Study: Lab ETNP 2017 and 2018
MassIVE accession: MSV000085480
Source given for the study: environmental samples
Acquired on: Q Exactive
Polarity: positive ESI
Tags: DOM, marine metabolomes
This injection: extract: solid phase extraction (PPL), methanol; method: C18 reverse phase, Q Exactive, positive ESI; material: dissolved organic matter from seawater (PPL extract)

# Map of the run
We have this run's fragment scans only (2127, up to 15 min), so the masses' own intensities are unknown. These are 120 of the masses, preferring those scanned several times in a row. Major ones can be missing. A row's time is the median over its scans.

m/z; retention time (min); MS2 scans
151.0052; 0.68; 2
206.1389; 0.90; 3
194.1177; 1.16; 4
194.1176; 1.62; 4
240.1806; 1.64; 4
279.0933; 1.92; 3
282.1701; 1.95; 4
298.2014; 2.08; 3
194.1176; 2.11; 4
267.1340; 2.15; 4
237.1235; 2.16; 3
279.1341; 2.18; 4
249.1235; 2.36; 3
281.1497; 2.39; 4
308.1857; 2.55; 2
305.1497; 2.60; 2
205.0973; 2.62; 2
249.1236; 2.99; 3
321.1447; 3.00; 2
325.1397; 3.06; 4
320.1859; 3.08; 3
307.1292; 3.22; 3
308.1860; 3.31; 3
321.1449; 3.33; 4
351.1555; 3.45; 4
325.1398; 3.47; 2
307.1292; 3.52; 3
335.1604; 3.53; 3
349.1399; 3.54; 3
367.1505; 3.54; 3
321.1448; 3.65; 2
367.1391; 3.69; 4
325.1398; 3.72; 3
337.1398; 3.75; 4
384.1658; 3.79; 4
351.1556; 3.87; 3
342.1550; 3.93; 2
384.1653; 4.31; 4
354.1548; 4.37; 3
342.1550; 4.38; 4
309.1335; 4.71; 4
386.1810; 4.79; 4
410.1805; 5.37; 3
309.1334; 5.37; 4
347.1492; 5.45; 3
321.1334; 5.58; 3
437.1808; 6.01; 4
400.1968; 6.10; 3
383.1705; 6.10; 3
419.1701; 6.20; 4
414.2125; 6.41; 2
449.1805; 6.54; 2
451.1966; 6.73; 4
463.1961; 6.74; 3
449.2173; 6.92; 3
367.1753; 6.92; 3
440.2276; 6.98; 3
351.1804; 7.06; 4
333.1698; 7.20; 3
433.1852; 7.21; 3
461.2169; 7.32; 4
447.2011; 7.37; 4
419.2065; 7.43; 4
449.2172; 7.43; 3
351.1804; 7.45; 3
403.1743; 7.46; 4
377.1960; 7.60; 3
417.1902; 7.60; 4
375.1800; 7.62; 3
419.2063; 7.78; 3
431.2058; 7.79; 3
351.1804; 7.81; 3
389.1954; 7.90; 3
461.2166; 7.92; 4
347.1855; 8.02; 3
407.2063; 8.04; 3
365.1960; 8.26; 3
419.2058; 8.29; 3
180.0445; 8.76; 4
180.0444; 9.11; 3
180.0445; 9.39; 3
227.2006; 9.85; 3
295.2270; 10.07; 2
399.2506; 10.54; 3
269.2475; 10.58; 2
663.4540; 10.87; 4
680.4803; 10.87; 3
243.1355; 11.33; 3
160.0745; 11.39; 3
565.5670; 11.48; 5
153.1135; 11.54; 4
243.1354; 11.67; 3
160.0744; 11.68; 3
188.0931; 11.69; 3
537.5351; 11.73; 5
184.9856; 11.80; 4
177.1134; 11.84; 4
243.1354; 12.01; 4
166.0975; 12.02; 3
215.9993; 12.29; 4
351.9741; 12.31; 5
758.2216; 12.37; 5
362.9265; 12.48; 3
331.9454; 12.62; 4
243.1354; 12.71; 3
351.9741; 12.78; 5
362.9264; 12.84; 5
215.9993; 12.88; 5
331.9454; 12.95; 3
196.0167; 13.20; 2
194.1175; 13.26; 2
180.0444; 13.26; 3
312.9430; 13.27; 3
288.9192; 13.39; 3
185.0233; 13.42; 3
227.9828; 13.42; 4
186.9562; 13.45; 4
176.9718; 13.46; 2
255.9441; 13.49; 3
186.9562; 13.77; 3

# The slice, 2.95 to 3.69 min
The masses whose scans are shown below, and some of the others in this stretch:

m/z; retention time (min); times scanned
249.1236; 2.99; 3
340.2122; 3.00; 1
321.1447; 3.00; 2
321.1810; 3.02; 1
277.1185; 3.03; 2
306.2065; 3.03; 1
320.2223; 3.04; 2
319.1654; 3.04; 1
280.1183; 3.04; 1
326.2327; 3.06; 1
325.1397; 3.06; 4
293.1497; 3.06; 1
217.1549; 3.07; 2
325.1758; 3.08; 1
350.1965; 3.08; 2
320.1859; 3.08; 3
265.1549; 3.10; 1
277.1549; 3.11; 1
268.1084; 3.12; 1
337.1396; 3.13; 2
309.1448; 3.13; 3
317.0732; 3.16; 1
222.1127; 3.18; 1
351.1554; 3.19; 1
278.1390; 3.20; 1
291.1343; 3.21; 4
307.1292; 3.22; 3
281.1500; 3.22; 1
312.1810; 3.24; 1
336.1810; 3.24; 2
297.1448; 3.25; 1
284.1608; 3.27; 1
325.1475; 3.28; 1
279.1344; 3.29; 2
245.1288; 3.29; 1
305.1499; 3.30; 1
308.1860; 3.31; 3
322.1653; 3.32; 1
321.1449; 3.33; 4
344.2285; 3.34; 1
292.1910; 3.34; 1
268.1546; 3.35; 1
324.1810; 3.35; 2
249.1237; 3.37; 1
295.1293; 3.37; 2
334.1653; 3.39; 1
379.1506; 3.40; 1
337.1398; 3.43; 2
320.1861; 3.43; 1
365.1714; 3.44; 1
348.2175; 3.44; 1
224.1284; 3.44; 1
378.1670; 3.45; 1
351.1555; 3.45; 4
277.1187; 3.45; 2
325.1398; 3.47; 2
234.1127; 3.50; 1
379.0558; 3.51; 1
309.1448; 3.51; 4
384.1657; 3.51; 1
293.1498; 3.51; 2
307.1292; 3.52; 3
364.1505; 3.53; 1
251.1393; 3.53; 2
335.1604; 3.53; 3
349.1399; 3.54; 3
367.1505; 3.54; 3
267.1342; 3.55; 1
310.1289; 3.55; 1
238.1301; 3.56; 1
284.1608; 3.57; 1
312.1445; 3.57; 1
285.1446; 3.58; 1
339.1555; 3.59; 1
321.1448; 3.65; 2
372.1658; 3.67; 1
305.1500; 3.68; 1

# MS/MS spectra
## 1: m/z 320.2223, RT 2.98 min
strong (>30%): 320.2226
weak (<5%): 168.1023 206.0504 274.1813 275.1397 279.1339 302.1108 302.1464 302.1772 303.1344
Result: Tentative composition C19H30NO3+.

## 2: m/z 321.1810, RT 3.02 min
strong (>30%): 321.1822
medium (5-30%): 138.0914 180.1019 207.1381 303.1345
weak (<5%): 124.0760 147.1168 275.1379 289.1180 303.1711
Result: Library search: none. Formula: undetermined. Neutral losses: H2O to 303.1711. Small ions: 147.1168 C11H15+, 138.0914 C8H12NO+, 124.0760 C7H10NO+.

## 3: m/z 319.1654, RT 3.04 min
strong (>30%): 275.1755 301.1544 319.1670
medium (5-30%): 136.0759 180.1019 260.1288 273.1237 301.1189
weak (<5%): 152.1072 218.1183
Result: Tentative composition C17H23N2O4+.
Assigned peaks: 136.0759 C8H10NO+ loss of C9H13NO3 | 152.1072 C9H14NO+ loss of C8H9NO3 | 180.1019 C10H14NO2+ loss of C7H9NO2 | 218.1183 C13H16NO2+ loss of C4H7NO2 | 260.1288 C15H18NO3+ loss of C2H5NO | 273.1237 C15H17N2O3+ loss of C2H6O | 275.1755 C16H23N2O2+ loss of CO2 | 301.1544 C17H21N2O3+ loss of H2O | 319.1670 C17H23N2O4+ precursor

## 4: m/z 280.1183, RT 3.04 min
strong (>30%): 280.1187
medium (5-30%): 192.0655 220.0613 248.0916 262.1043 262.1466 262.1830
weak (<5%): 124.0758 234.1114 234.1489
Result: Ion formula C14H18NO5+; adduct and structure open.
Assigned peaks: 124.0758 C7H10NO+ loss of C7H8O4 | 192.0655 C10H10NO3+ loss of C4H8O2 | 220.0613 C11H10NO4+ loss of C3H8O | 248.0916 C13H14NO4+ loss of CH4O | 280.1187 C14H18NO5+ precursor

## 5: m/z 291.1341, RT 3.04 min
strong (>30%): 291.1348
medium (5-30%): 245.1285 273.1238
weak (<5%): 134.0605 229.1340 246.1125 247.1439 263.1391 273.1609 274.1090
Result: Ion formula C15H19N2O4+; adduct and structure open.
Assigned peaks: 134.0605 C8H8NO+ loss of C7H11NO3 | 229.1340 C14H17N2O+ loss of CH2O3 | 245.1285 C14H17N2O2+ loss of CH2O2 | 246.1125 C14H16NO3+ loss of CH3NO | 247.1439 C14H19N2O2+ loss of CO2 | 263.1391 C14H19N2O3+ loss of CO | 273.1238 C15H17N2O3+ loss of H2O | 291.1348 C15H19N2O4+ precursor

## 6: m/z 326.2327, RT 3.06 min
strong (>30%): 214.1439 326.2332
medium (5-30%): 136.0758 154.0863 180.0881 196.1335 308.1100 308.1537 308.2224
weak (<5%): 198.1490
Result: Ion formula C18H32NO4+; adduct and structure open.
Assigned peaks: 136.0758 C8H10NO+ loss of C10H22O3 | 154.0863 C8H12NO2+ loss of C10H20O2 | 196.1335 C11H18NO2+ loss of C7H14O2 | 198.1490 C11H20NO2+ loss of C7H12O2 | 214.1439 C11H20NO3+ loss of C7H12O | 308.2224 C18H30NO3+ loss of H2O | 326.2332 C18H32NO4+ precursor

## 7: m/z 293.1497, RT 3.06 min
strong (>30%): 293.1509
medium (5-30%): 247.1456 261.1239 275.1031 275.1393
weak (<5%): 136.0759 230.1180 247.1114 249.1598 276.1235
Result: Ion formula C15H21N2O4+; adduct and structure open.
Assigned peaks: 136.0759 C8H10NO+ loss of C7H11NO3 | 230.1180 C14H16NO2+ loss of CH5NO2 | 249.1598 C14H21N2O2+ loss of CO2 | 261.1239 C14H17N2O3+ loss of CH4O | 275.1393 C15H19N2O3+ loss of H2O | 276.1235 C15H18NO4+ loss of NH3 | 293.1509 C15H21N2O4+ precursor

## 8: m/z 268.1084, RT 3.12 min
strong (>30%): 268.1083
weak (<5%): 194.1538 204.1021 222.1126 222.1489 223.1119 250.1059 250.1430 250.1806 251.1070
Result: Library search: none. Formula: undetermined.

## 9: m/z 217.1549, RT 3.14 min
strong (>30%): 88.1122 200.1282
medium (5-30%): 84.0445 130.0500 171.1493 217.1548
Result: Ion C10H21N2O3+, likely [M+H]+ of C10H20N2O3; structure open. Class: Carboxylic acids and derivatives.
Assigned peaks: 84.0445 C4H6NO+ loss of C6H15NO2 | 88.1122 C5H14N+ loss of C5H7NO3 | 130.0500 C5H8NO3+ loss of C5H13N | 171.1493 C9H19N2O+ loss of CH2O2 | 200.1282 C10H18NO3+ loss of NH3 | 217.1548 C10H21N2O3+ precursor
Candidates for C10H20N2O3 [M+H]+, with the chance of each: 0.17 2-amino-5-oxo-5-(pentylamino)pentanoic acid, CCCCCNC(=O)CCC(N)C(=O)O | 0.08 CC(C)CCNC(=O)CCC(N)C(=O)O (in silico) | 0.05 2-amino-5-(2-methylbutylamino)-5-oxopentanoic acid, CCC(C)CNC(=O)CCC(N)C(=O)O (in silico) | 0.70 other

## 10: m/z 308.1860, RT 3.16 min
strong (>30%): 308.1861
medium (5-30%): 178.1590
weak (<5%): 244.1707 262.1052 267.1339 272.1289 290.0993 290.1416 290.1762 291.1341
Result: Ion formula C17H26NO4+; adduct and structure open.
Assigned peaks: 178.1590 C12H20N+ loss of C5H6O4 | 244.1707 C16H22NO+ loss of CH2O2 + H2O | 290.1762 C17H24NO3+ loss of H2O | 308.1861 C17H26NO4+ precursor

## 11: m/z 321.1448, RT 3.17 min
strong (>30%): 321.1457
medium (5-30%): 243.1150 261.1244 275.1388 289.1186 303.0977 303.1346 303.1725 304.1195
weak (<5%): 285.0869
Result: Tentative composition C16H21N2O5+.
Assigned peaks: 261.1244 C14H17N2O3+ loss of C2H4O2 | 275.1388 C15H19N2O3+ loss of CH2O2 | 289.1186 C15H17N2O4+ loss of CH4O | 303.1346 C16H19N2O4+ loss of H2O | 321.1457 C16H21N2O5+ precursor
Candidates for C16H22N2O6 [M+H-H2O]+, with the chance of each: 0.12 Pyriferine b, C=C1CCC(OC)C(=O)C1=C(O)C1(C)NC(=O)CCC(N)C(=O)O1 | 0.88 other

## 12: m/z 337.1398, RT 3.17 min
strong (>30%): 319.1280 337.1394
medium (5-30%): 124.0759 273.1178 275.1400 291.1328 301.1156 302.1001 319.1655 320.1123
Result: Ion formula C16H21N2O6+; adduct and structure open.
Assigned peaks: 124.0759 C7H10NO+ | 275.1400 C15H19N2O3+ loss of CH2O3 | 319.1280 C16H19N2O5+ loss of H2O | 320.1123 C16H18NO6+ loss of NH3 | 337.1394 C16H21N2O6+ precursor

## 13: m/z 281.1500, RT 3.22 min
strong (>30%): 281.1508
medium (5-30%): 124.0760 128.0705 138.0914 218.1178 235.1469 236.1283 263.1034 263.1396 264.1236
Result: Tentative composition C14H21N2O4+.
Assigned peaks: 124.0760 C7H10NO+ loss of C7H11NO3 | 128.0705 C6H10NO2+ loss of C8H11NO2 | 138.0914 C8H12NO+ loss of C6H9NO3 | 218.1178 C13H16NO2+ loss of CH5NO2 | 236.1283 C13H18NO3+ loss of CH3NO | 263.1396 C14H19N2O3+ loss of H2O | 264.1236 C14H18NO4+ loss of NH3 | 281.1508 C14H21N2O4+ precursor

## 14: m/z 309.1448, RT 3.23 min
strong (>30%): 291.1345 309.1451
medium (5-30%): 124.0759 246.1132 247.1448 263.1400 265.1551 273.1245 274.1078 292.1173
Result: Ion formula C15H21N2O5+; adduct and structure open.
Assigned peaks: 124.0759 C7H10NO+ loss of C8H11NO4 | 246.1132 C14H16NO3+ loss of CH5NO2 | 247.1448 C14H19N2O2+ loss of CH2O3 | 263.1400 C14H19N2O3+ loss of CH2O2 | 265.1551 C14H21N2O3+ loss of CO2 | 273.1245 C15H17N2O3+ loss of 2 H2O | 274.1078 C15H16NO4+ loss of H2O + NH3 | 291.1345 C15H19N2O4+ loss of H2O | 292.1173 C15H18NO5+ loss of NH3 | 309.1451 C15H21N2O5+ precursor

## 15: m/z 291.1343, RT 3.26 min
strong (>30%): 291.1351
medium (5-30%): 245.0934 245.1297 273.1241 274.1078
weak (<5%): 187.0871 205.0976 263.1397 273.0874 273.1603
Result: Ion formula C15H19N2O4+; adduct and structure open.
Assigned peaks: 187.0871 C11H11N2O+ loss of C4H8O3 | 205.0976 C11H13N2O2+ loss of C4H6O2 | 263.1397 C14H19N2O3+ loss of CO | 273.1241 C15H17N2O3+ loss of H2O | 274.1078 C15H16NO4+ loss of NH3 | 291.1351 C15H19N2O4+ precursor

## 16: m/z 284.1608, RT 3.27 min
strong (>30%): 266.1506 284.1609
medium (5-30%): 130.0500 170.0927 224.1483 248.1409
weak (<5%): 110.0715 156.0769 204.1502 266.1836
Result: Tentative composition C13H22N3O4+.
Assigned peaks: 110.0715 C5H8N3+ loss of C8H14O4 | 130.0500 C5H8NO3+ loss of C8H14N2O | 156.0769 C6H10N3O2+ loss of C7H12O2 | 170.0927 C7H12N3O2+ loss of C6H10O2 | 204.1502 C12H18N3+ loss of CH4O4 | 266.1506 C13H20N3O3+ loss of H2O | 284.1609 C13H22N3O4+ precursor

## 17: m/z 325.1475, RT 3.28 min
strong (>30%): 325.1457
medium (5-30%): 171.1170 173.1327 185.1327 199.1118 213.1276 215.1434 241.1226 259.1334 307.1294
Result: Tentative composition C16H22NO6+. The selected precursor is its M+1 isotope peak.

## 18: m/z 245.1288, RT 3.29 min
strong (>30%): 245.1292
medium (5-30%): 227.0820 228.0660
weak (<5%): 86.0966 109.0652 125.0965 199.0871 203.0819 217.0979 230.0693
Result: Tentative composition C14H17N2O2+.

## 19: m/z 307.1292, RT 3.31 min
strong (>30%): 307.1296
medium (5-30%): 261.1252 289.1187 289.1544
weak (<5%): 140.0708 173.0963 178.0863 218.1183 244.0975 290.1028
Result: Ion formula C15H19N2O5+; adduct and structure open.
Assigned peaks: 140.0708 C7H10NO2+ loss of C8H9NO3 | 173.0963 C12H13O+ loss of C3H6N2O4 | 178.0863 C10H12NO2+ loss of C5H7NO3 | 218.1183 C13H16NO2+ loss of C2H3NO3 | 244.0975 C14H14NO3+ loss of CH5NO2 | 289.1187 C15H17N2O4+ loss of H2O | 290.1028 C15H16NO5+ loss of NH3 | 307.1296 C15H19N2O5+ precursor

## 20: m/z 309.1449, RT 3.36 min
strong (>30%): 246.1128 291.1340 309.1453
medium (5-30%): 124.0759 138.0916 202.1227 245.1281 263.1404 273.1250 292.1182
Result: Ion formula C15H21N2O5+; adduct and structure open.
Assigned peaks: 124.0759 C7H10NO+ loss of C8H11NO4 | 138.0916 C8H12NO+ loss of C7H9NO4 | 202.1227 C13H16NO+ loss of C2H5NO4 | 245.1281 C14H17N2O2+ loss of CH2O2 + H2O | 246.1128 C14H16NO3+ loss of CH5NO2 | 291.1340 C15H19N2O4+ loss of H2O | 292.1182 C15H18NO5+ loss of NH3 | 309.1453 C15H21N2O5+ precursor

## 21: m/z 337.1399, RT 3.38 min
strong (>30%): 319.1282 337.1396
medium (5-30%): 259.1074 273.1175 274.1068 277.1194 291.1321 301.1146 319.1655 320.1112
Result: Ion formula C16H21N2O6+; adduct and structure open.
Assigned peaks: 259.1074 C14H15N2O3+ loss of C2H6O3 | 274.1068 C15H16NO4+ loss of CH5NO2 | 277.1194 C14H17N2O4+ loss of C2H4O2 | 319.1282 C16H19N2O5+ loss of H2O | 337.1396 C16H21N2O6+ precursor

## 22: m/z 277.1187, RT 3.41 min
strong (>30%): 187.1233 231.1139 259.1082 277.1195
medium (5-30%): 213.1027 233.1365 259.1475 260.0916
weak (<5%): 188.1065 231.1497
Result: Ion formula C14H17N2O4+; adduct and structure open.
Assigned peaks: 187.1233 C12H15N2+ loss of C2H2O4 | 213.1027 C13H13N2O+ loss of CH2O2 + H2O | 231.1139 C13H15N2O2+ loss of CH2O2 | 259.1082 C14H15N2O3+ loss of H2O | 260.0916 C14H14NO4+ loss of NH3 | 277.1195 C14H17N2O4+ precursor

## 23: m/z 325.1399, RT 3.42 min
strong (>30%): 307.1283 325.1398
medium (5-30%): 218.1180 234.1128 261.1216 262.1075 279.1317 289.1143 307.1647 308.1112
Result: Ion formula C15H21N2O6+; adduct and structure open.
Assigned peaks: 218.1180 C13H16NO2+ loss of C2H5NO4 | 234.1128 C13H16NO3+ loss of C2H5NO3 | 262.1075 C14H16NO4+ loss of CH5NO2 | 307.1283 C15H19N2O5+ loss of H2O | 325.1398 C15H21N2O6+ precursor

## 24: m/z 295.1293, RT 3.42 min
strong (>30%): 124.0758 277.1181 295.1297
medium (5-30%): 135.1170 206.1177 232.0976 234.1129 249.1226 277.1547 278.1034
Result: Ion formula C14H19N2O5+; adduct and structure open.
Assigned peaks: 124.0758 C7H10NO+ loss of C7H9NO4 | 135.1170 C10H15+ loss of C4H4N2O5 | 206.1177 C12H16NO2+ loss of C2H3NO3 | 232.0976 C13H14NO3+ loss of CH5NO2 | 234.1129 C13H16NO3+ loss of CH3NO2 | 249.1226 C13H17N2O3+ loss of CH2O2 | 277.1181 C14H17N2O4+ loss of H2O | 278.1034 C14H16NO5+ loss of NH3 | 295.1297 C14H19N2O5+ precursor

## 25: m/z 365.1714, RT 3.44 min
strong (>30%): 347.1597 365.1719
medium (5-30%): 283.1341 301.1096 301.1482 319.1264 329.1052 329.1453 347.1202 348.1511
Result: Tentative composition C18H25N2O6+. Another ion of the same compound would help confirm this.
Assigned peaks: 347.1597 C18H23N2O5+ loss of H2O | 365.1719 C18H25N2O6+ precursor

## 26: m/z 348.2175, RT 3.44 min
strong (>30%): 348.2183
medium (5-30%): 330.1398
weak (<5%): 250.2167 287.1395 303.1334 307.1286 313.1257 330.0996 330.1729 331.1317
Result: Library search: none. Formula: undetermined.

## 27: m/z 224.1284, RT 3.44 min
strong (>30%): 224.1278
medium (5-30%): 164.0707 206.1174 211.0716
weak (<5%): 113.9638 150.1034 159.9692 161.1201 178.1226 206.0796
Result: Ion formula C12H18NO3+; adduct and structure open.
Assigned peaks: 150.1034 C10H14O+• | 161.1201 C11H15N+• | 164.0707 C9H10NO2+ loss of C3H8O | 178.1226 C11H16NO+ loss of CH2O2 | 206.1174 C12H16NO2+ loss of H2O | 224.1278 C12H18NO3+ precursor

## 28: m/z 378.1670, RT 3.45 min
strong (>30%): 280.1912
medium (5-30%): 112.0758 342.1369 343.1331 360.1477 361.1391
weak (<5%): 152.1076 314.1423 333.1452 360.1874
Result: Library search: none. Formula: undetermined. Neutral losses: H3PO4 to 280.1912. Small ions: 112.0758 C6H10NO+.

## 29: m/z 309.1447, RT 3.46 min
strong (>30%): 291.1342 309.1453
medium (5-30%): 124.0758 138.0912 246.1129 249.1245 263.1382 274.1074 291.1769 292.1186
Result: Ion formula C15H21N2O5+; adduct and structure open.
Assigned peaks: 124.0758 C7H10NO+ loss of C8H11NO4 | 138.0912 C8H12NO+ loss of C7H9NO4 | 246.1129 C14H16NO3+ loss of CH5NO2 | 249.1245 C13H17N2O3+ loss of C2H4O2 | 274.1074 C15H16NO4+ loss of H2O + NH3 | 291.1342 C15H19N2O4+ loss of H2O | 292.1186 C15H18NO5+ loss of NH3 | 309.1453 C15H21N2O5+ precursor

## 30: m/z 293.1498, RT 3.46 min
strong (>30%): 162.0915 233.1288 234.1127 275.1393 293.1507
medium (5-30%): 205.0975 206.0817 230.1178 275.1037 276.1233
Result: Ion formula C15H21N2O4+; adduct and structure open.
Assigned peaks: 162.0915 C10H12NO+ loss of C5H9NO3 | 205.0975 C11H13N2O2+ loss of C4H8O2 | 206.0817 C11H12NO3+ loss of C4H9NO | 230.1178 C14H16NO2+ loss of CH5NO2 | 233.1288 C13H17N2O2+ loss of C2H4O2 | 234.1127 C13H16NO3+ loss of C2H5NO | 275.1393 C15H19N2O3+ loss of H2O | 276.1233 C15H18NO4+ loss of NH3 | 293.1507 C15H21N2O4+ precursor

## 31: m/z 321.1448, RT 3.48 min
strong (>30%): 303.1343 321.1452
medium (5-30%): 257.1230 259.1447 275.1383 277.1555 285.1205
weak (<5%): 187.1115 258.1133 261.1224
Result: Tentative composition C16H21N2O5+.
Assigned peaks: 187.1115 C13H15O+ loss of C3H6N2O4 | 258.1133 C15H16NO3+ loss of CH5NO2 | 259.1447 C15H19N2O2+ loss of CH2O3 | 275.1383 C15H19N2O3+ loss of CH2O2 | 277.1555 C15H21N2O3+ loss of CO2 | 303.1343 C16H19N2O4+ loss of H2O | 321.1452 C16H21N2O5+ precursor

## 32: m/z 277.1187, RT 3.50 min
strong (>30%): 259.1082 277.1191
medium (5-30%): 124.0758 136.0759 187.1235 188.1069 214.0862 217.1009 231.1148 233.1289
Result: Ion C14H17N2O4+, likely [M+H]+ of C14H16N2O4; structure open.
Assigned peaks: 124.0758 C7H10NO+ loss of C7H7NO3 | 136.0759 C8H10NO+ loss of C6H7NO3 | 187.1235 C12H15N2+ loss of C2H2O4 | 188.1069 C12H14NO+ loss of C2H3NO3 | 214.0862 C13H12NO2+ loss of CH5NO2 | 233.1289 C13H17N2O2+ loss of CO2 | 259.1082 C14H15N2O3+ loss of H2O | 277.1191 C14H17N2O4+ precursor

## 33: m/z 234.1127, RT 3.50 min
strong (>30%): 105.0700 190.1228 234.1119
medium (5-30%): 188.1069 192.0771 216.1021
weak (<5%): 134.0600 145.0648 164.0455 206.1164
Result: Ion formula C13H16NO3+; adduct and structure open. This scan alone may not settle the call.
Assigned peaks: 105.0700 C8H9+ loss of C5H7NO3 | 145.0648 C10H9O+ loss of C3H7NO2 | 188.1069 C12H14NO+ loss of CH2O2 | 190.1228 C12H16NO+ loss of CO2 | 216.1021 C13H14NO2+ loss of H2O | 234.1119 C13H16NO3+ precursor

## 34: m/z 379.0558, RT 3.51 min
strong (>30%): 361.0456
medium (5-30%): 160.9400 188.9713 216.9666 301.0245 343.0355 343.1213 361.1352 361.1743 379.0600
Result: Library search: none. Ranked ion formulas (unconfirmed): C16H17ClNaO7+ 0.17; C15H17NaO8P+ 0.16. Neutral losses: H2O to 361.0456, 2 H2O to 343.0355.

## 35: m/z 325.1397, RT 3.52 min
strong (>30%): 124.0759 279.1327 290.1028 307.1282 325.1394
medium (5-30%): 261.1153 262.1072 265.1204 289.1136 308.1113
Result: Ion formula C15H21N2O6+; adduct and structure open.
Assigned peaks: 124.0759 C7H10NO+ | 262.1072 C14H16NO4+ loss of CH5NO2 | 290.1028 C15H16NO5+ loss of H2O + NH3 | 307.1282 C15H19N2O5+ loss of H2O | 325.1394 C15H21N2O6+ precursor

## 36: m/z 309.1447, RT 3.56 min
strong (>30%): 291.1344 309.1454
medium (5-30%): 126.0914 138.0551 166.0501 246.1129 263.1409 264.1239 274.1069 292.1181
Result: Ion formula C15H21N2O5+; adduct and structure open.
Assigned peaks: 126.0914 C7H12NO+ loss of C8H9NO4 | 138.0551 C7H8NO2+ loss of C8H13NO3 | 166.0501 C8H8NO3+ loss of C7H13NO2 | 246.1129 C14H16NO3+ loss of CH5NO2 | 264.1239 C14H18NO4+ loss of CH3NO | 274.1069 C15H16NO4+ loss of H2O + NH3 | 291.1344 C15H19N2O4+ loss of H2O | 292.1181 C15H18NO5+ loss of NH3 | 309.1454 C15H21N2O5+ precursor

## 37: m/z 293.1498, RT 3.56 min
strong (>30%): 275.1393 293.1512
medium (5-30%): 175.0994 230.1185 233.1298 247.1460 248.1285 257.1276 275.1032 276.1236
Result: Ion C15H21N2O4+, likely [M+H]+ of C15H20N2O4; structure open.
Assigned peaks: 175.0994 C11H13NO+• | 230.1185 C14H16NO2+ loss of CH5NO2 | 248.1285 C14H18NO3+ loss of CH3NO | 275.1393 C15H19N2O3+ loss of H2O | 276.1236 C15H18NO4+ loss of NH3 | 293.1512 C15H21N2O4+ precursor
Candidates for C15H20N2O4 [M+H]+, with the chance of each: 0.06 Bripiodionen, CC(C)C1OC(=C2C(=O)C(CC(N)=O)N=C2O)C=CC1C | 0.05 Epiderstatin, CC1CC(C)C(O)=NC1=CC(=O)CC1CC(=O)N=C(O)C1 | 0.89 other

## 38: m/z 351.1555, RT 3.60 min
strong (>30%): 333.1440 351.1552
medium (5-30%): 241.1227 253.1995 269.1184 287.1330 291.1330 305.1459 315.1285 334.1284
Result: Tentative composition C17H23N2O6+. This scan alone may not settle the call.
Assigned peaks: 241.1227 C16H17O2+ loss of CH6N2O4 | 333.1440 C17H21N2O5+ loss of H2O | 334.1284 C17H20NO6+ loss of NH3 | 351.1552 C17H23N2O6+ precursor
Candidates for C17H22N2O6 [M+H]+, with the chance of each: 0.15 NC1C2C(CC(=O)O)OCC=C3CN4CCC1(C(=O)C(=O)O)C4CC32 | 0.85 other

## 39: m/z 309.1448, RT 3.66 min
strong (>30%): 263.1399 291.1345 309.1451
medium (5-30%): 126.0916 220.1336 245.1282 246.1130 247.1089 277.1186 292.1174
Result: Ion formula C15H21N2O5+; adduct and structure open.
Assigned peaks: 126.0916 C7H12NO+ loss of C8H9NO4 | 220.1336 C13H18NO2+ loss of C2H3NO3 | 245.1282 C14H17N2O2+ loss of CH2O2 + H2O | 246.1130 C14H16NO3+ loss of CH5NO2 | 263.1399 C14H19N2O3+ loss of CH2O2 | 277.1186 C14H17N2O4+ loss of CH4O | 291.1345 C15H19N2O4+ loss of H2O | 292.1174 C15H18NO5+ loss of NH3 | 309.1451 C15H21N2O5+ precursor

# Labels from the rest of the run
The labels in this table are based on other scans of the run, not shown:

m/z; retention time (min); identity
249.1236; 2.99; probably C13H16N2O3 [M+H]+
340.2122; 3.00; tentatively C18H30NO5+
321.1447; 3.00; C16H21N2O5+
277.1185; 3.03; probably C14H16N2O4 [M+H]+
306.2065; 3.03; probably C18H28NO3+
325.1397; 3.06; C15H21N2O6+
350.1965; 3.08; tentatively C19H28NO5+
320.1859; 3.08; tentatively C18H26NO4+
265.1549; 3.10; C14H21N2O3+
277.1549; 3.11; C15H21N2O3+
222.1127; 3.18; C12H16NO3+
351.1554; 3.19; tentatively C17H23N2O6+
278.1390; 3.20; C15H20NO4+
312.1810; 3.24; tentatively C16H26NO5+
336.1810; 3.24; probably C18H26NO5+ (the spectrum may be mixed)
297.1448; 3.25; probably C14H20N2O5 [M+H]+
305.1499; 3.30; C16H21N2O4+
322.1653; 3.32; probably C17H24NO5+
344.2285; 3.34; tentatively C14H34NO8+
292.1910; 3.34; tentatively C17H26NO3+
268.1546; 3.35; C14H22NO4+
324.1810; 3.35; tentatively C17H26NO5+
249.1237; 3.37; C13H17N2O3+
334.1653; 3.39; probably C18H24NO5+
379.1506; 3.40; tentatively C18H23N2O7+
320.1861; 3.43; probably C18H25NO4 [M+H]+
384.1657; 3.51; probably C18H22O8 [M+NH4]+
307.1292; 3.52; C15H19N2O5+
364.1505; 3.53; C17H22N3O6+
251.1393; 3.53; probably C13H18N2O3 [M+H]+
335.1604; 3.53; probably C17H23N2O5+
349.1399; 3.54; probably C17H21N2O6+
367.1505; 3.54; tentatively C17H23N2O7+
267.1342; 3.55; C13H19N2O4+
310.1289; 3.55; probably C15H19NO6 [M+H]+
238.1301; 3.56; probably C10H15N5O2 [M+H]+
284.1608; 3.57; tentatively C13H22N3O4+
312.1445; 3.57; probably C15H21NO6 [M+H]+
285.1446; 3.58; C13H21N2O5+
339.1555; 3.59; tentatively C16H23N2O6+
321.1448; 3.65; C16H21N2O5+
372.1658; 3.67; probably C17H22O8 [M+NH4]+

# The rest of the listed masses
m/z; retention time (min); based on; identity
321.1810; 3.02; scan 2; no label
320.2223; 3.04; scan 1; tentatively C19H30NO3+
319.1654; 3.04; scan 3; tentatively C17H23N2O4+
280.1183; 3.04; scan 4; C14H18NO5+
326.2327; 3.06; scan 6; C18H32NO4+
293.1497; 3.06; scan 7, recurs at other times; C15H21N2O4+ (perhaps background, or a peak's tail)
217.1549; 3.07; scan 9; probably C10H20N2O3 [M+H]+
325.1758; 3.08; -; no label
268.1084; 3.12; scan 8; no label
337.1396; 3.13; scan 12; C16H21N2O6+
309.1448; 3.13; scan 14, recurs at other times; C15H21N2O5+ (perhaps background, or a peak's tail)
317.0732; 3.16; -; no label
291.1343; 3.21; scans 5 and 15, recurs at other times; C15H19N2O4+ (perhaps background, or a peak's tail)
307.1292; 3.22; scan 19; C15H19N2O5+
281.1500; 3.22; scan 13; tentatively C14H21N2O4+
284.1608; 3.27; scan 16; tentatively C13H22N3O4+
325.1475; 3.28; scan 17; perhaps an isotope peak of C16H22NO6+
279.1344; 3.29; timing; probably [M+H-H2O]+ of the molecule that gives 297.1448 (C14H20N2O5)
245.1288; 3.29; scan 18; tentatively C14H17N2O2+
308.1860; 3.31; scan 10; C17H26NO4+
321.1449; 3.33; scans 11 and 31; tentatively C16H21N2O5+
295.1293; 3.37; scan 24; C14H19N2O5+
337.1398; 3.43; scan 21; C16H21N2O6+
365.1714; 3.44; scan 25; tentatively C18H25N2O6+
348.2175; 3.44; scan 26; no label
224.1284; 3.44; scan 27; C12H18NO3+
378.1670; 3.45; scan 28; no label
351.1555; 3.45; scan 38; tentatively C17H23N2O6+
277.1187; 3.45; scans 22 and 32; probably C14H16N2O4 [M+H]+
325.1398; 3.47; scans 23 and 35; C15H21N2O6+
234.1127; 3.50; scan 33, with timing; probably [M+H-NH3]+ of the molecule that gives 251.1393 (C13H18N2O3)
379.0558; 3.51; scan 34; no label
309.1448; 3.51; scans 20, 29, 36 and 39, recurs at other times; C15H21N2O5+ (perhaps background, or a peak's tail)
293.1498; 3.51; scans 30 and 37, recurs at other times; probably C15H20N2O4 [M+H]+ (perhaps background, or a peak's tail)
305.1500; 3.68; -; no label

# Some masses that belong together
- At 3.25 min, 2 masses probably come from one molecule, C14H20N2O5: 297.1448 [M+H]+ and 279.1344 [M+H-H2O]+.
- At 3.53 min, 2 masses probably come from one molecule, C13H18N2O3: 251.1393 [M+H]+ and 234.1127 [M+H-NH3]+.